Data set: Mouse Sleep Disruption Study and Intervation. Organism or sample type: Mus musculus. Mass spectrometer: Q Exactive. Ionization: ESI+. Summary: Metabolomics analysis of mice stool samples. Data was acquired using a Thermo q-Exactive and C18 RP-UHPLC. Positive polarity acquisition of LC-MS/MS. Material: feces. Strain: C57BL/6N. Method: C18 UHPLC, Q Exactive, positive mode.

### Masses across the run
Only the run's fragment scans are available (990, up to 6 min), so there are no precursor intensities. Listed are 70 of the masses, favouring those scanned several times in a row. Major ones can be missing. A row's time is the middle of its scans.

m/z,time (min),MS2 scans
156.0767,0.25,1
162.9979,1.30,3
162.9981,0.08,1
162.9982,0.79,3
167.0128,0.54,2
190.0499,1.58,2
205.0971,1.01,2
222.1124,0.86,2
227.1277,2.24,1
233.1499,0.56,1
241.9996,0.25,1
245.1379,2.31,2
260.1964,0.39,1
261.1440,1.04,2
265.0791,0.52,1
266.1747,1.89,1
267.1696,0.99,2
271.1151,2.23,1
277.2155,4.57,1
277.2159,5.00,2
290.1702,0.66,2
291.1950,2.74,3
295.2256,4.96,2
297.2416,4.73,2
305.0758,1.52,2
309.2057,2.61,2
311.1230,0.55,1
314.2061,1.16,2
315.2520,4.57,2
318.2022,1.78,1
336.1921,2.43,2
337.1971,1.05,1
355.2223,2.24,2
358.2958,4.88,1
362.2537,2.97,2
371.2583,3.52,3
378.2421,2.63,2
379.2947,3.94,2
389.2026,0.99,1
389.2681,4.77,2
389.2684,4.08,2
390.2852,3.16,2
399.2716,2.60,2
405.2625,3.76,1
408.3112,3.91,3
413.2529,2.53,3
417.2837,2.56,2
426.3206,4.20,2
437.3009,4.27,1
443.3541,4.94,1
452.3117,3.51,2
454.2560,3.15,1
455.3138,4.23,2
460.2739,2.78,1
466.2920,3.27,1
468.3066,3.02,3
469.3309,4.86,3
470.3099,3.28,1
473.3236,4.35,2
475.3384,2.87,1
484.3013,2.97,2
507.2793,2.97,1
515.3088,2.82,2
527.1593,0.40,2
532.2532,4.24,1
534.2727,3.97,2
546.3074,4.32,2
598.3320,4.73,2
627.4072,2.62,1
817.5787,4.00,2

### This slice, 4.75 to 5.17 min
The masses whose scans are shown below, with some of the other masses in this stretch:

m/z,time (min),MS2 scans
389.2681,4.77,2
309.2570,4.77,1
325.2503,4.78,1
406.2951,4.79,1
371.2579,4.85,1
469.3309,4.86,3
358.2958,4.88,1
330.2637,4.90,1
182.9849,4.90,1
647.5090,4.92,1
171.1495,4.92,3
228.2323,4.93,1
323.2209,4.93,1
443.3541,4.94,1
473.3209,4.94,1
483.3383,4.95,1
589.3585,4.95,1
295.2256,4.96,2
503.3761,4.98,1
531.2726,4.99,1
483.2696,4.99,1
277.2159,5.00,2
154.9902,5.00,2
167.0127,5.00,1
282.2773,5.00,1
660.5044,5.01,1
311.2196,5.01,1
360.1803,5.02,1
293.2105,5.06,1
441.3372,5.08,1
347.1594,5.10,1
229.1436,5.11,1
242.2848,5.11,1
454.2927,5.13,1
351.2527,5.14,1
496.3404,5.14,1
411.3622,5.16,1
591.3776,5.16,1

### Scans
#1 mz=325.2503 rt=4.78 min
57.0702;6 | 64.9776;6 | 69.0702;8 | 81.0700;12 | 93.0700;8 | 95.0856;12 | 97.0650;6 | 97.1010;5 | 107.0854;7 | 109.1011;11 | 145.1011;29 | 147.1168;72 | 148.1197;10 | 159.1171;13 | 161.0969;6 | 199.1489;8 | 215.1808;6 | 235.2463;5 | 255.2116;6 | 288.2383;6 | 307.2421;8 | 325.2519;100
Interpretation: Ion formula probably C23H33O+. May be an in-source fragment. (p = 0.83).
Annotated peaks:
  57.0702: C4H9+
  69.0702: C5H9+
  81.0700: C6H9+
  93.0700: C7H9+
  95.0856: C7H11+
  97.0650: C6H9O+
  97.1010: C7H13+
  107.0854: C8H11+
  109.1011: C8H13+
  145.1011: C11H13+
  147.1168: C11H15+
  159.1171: C12H15+
  161.0969: C11H13O+
  199.1489: C15H19+
  215.1808: C16H23+
  255.2116: C19H27+
  307.2421: C23H31+
  325.2519: C23H33O+ precursor

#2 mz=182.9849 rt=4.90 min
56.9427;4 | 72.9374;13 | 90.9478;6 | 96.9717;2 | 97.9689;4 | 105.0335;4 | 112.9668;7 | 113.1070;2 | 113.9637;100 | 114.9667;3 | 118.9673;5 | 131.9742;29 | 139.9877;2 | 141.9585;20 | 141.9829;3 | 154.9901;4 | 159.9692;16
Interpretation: Likely inorganic or metal-containing ion. (p = 0.80)

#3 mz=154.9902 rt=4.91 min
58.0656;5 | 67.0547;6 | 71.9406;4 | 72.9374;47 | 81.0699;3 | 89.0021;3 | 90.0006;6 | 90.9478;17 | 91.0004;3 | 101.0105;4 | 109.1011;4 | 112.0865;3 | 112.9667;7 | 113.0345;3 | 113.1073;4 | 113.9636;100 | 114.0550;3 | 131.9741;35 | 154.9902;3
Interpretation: Likely inorganic or metal-containing ion. (p = 0.80)

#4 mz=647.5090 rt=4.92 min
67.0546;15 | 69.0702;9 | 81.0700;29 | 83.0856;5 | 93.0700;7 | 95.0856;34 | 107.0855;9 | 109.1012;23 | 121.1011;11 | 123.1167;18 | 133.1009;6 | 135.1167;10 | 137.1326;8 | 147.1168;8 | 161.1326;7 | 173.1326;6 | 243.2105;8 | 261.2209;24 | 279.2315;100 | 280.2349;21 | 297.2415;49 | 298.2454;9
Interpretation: Ion formula probably C36H71O9+. This ion alone may not settle the call. (p = 0.66).
Annotated peaks:
  67.0546: C5H7+
  69.0702: C5H9+
  81.0700: C6H9+
  83.0856: C6H11+
  93.0700: C7H9+
  95.0856: C7H11+
  107.0855: C8H11+
  109.1012: C8H13+
  121.1011: C9H13+
  123.1167: C9H15+
  133.1009: C10H13+
  135.1167: C10H15+
  137.1326: C10H17+
  147.1168: C11H15+
  161.1326: C12H17+
  173.1326: C13H17+
  243.2105: C18H27+
  261.2209: C18H29O+
  279.2315: C18H31O2+
  297.2415: C18H33O3+

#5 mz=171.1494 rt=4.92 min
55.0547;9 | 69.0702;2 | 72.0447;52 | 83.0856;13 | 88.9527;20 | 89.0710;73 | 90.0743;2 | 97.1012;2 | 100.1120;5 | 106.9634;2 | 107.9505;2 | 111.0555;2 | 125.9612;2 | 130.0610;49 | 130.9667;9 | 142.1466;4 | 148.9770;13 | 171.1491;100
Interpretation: [M+H]+ of C9H18N2O, probably 3-Cyclohexyl-1,1-dimethylurea, CN(C)C(=O)NC1CCCCC1. (p = 0.74).
Chance of each structure for C9H18N2O [M+H]+:
  3-Cyclohexyl-1,1-dimethylurea, CN(C)C(=O)NC1CCCCC1 0.74
  other 0.26
Annotated peaks:
  55.0547: C4H7+
  72.0447: C3H6NO+
  83.0856: C6H11+ (*C1CCCCC1)
  89.0710: C3H9N2O+
  100.1120: C6H14N+ (*NC1CCCCC1)
  171.1491: C9H19N2O+ precursor

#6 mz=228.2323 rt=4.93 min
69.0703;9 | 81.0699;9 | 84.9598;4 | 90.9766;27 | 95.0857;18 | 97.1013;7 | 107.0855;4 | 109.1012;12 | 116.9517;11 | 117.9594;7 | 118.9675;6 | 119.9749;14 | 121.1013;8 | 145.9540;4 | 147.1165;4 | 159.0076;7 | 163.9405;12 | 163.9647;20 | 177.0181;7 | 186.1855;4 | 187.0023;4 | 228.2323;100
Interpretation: C14H30NO+; most likely C14H29NO as [M+H]+. No structure assigned.

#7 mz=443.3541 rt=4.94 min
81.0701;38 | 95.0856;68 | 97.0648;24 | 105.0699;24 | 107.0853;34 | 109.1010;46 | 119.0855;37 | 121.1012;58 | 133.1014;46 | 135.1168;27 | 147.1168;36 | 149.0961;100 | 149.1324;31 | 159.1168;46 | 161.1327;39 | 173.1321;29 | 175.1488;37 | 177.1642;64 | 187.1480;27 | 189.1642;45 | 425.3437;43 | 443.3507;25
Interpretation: C29H47O3+; most likely C29H46O3 as [M+H]+. No structure assigned. (p = 0.80).
Annotated peaks:
  81.0701: C6H9+
  95.0856: C7H11+
  97.0648: C6H9O+
  105.0699: C8H9+
  107.0853: C8H11+
  109.1010: C8H13+
  119.0855: C9H11+
  121.1012: C9H13+
  133.1014: C10H13+
  135.1168: C10H15+
  147.1168: C11H15+
  149.0961: C10H13O+
  149.1324: C11H17+
  159.1168: C12H15+
  161.1327: C12H17+
  173.1321: C13H17+
  175.1488: C13H19+
  177.1642: C13H21+
  187.1480: C14H19+
  189.1642: C14H21+
  425.3437: C29H45O2+
  443.3507: C29H47O3+ precursor

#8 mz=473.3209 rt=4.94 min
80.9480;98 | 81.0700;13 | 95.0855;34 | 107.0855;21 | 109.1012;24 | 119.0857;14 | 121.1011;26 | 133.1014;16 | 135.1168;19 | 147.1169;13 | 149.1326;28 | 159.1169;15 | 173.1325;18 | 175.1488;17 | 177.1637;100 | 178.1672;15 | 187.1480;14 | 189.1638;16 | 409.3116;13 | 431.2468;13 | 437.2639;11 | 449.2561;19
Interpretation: Tentatively trihydroxycholestanoic acid, CC(CCCC(C)C1CCC2C3C(O)CC4CC(O)CCC4(C)C3CC(O)C12C)C(=O)O or a related isomer (C27H46O5, [M+Na]+). This ion alone may not settle the call. (p = 0.61).
Annotated peaks:
  81.0700: C6H9+
  95.0855: C7H11+
  107.0855: C8H11+
  109.1012: C8H13+
  119.0857: C9H11+
  121.1011: C9H13+
  133.1014: C10H13+
  135.1168: C10H15+
  147.1169: C11H15+
  149.1326: C11H17+
  159.1169: C12H15+
  173.1325: C13H17+
  175.1488: C13H19+
  177.1637: C13H21+
  187.1480: C14H19+
  189.1638: C14H21+

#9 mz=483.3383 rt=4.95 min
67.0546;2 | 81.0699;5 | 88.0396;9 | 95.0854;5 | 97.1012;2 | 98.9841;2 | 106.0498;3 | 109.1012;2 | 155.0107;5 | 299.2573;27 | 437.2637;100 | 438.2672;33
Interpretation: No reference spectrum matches. Formula: undetermined. By mass alone: 95.0854 C7H11+, 88.0396 C3H6NO2+.

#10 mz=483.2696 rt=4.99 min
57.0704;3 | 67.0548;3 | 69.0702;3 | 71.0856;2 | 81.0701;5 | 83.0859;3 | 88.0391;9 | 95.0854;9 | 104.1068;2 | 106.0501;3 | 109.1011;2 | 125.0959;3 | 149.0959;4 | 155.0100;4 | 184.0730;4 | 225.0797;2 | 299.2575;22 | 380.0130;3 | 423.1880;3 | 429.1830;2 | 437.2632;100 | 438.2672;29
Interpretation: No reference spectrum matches. Formula: undetermined. Losses from the precursor: CH2O2 to 437.2632. By mass alone: 95.0854 C7H11+, 88.0391 C3H6NO2+.

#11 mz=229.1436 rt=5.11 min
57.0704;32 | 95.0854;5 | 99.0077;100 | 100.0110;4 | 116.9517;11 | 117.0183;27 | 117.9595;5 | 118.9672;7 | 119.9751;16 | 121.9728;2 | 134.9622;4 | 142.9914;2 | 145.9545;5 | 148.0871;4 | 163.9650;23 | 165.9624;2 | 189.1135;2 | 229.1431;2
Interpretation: C12H21O4+; most likely C12H20O4 as [M+H]+. No structure assigned. (p = 0.99). Likely class: Fatty Acyls.
Chance of each structure for C12H20O4 [M+H]+:
  bis(2-methylpropyl) (E)-but-2-enedioate, CC(C)COC(=O)C=CC(=O)OCC(C)C 0.08
  Dibutyl maleate, CCCCOC(=O)C=CC(=O)OCCCC 0.05
  other 0.87
Annotated peaks:
  57.0704: C4H9+
  95.0854: C7H11+
  99.0077: C4H3O3+
  117.0183: C4H5O4+
  229.1431: C12H21O4+ precursor

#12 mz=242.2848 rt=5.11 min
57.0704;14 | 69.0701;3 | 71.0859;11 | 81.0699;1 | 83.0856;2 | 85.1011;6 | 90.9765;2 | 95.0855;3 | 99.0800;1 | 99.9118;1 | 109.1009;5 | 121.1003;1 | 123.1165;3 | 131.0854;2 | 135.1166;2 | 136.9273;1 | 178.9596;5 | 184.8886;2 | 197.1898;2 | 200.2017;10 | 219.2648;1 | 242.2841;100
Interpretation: The ion is C16H36N+. (p = 0.93).
Annotated peaks:
  57.0704: C4H9+
  69.0701: C5H9+
  71.0859: C5H11+
  83.0856: C6H11+
  85.1011: C6H13+
  242.2841: C16H36N+ precursor

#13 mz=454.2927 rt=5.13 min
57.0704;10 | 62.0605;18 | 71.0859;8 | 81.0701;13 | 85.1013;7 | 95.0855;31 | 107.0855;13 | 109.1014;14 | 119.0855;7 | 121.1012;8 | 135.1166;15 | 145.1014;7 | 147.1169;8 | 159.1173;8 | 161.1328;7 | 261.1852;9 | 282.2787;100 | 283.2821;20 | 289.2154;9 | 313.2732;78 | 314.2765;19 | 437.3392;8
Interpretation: [M+H]+ of LPE 16:0, C21H44NO7P (rule-based lipid annotation).
Annotated peaks:
  57.0704: C4H9+
  62.0605: C2H8NO+
  71.0859: C5H11+
  81.0701: C6H9+
  85.1013: C6H13+
  95.0855: C7H11+
  107.0855: C8H11+
  109.1014: C8H13+
  119.0855: C9H11+
  121.1012: C9H13+
  135.1166: C10H15+
  145.1014: C11H13+
  147.1169: C11H15+
  159.1173: C12H15+
  161.1328: C12H17+
  282.2787: C18H36NO+
  289.2154: C19H29O2+
  313.2732: C19H37O3+

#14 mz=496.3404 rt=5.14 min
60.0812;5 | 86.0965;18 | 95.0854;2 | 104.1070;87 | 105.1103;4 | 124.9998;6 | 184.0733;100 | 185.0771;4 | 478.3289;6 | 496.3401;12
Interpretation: Fragments are those of a lysophosphatidylcholine. Mass fits LPC 16:0, C24H50NO7P, as [M+H]+.
Annotated peaks:
  60.0812: C3H10N+
  86.0965: C5H12N+
  104.1070: C5H14NO+
  124.9998: C2H6O4P+
  184.0733: C5H15NO4P+
  478.3289: C24H49NO6P+
  496.3401: C24H51NO7P+ precursor

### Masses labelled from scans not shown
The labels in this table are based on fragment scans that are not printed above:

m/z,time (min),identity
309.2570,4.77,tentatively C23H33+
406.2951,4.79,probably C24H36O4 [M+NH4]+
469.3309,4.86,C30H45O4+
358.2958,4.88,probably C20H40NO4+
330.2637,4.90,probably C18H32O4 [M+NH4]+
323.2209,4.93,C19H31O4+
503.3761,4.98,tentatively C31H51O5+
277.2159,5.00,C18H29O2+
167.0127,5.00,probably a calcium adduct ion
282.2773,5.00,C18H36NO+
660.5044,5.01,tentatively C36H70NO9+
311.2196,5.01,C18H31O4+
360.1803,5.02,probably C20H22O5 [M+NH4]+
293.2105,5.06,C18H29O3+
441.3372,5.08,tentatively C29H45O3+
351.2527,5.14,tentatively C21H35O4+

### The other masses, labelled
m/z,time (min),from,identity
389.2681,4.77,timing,probably [M+H]+ of the molecule that gives 406.2951 (C24H36O4)
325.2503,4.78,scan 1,tentatively C23H33O+
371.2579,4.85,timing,probably [M+H-H2O]+ of the molecule that gives 406.2951 (C24H36O4)
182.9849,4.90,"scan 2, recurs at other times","probably an inorganic or metal-containing ion (perhaps background, or a peak's tail)"
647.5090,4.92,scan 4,tentatively C36H71O9+
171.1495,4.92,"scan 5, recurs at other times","likely 3-Cyclohexyl-1,1-dimethylurea, C9H18N2O [M+H]+ (perhaps background, or a peak's tail)"
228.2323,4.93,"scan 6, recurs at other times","probably C14H29NO [M+H]+ (perhaps background, or a peak's tail)"
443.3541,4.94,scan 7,probably C29H46O3 [M+H]+
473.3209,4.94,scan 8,"tentatively trihydroxycholestanoic acid or an isomer, C27H46O5 [M+Na]+"
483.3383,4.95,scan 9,unassigned
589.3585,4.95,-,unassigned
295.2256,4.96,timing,probably [M+H-H2O]+ of the molecule that gives 330.2637 (C18H32O4)
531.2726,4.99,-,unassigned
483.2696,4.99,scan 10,unassigned
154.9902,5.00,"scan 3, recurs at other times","probably an inorganic or metal-containing ion (perhaps background, or a peak's tail)"
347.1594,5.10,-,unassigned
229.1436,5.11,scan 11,probably C12H20O4 [M+H]+
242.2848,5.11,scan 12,C16H36N+
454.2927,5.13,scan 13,"LPE 16:0, C21H44NO7P [M+H]+"
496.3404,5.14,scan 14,"LPC 16:0, C24H50NO7P [M+H]+"
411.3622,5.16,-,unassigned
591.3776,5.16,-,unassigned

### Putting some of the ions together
- At 4.79 min, 3 masses probably come from one molecule, C24H36O4: 406.2951 [M+NH4]+, 389.2681 [M+H]+ and 371.2579 [M+H-H2O]+.
- At 4.90 min, 2 masses probably come from one molecule, C18H32O4: 330.2637 [M+NH4]+ and 295.2256 [M+H-H2O]+.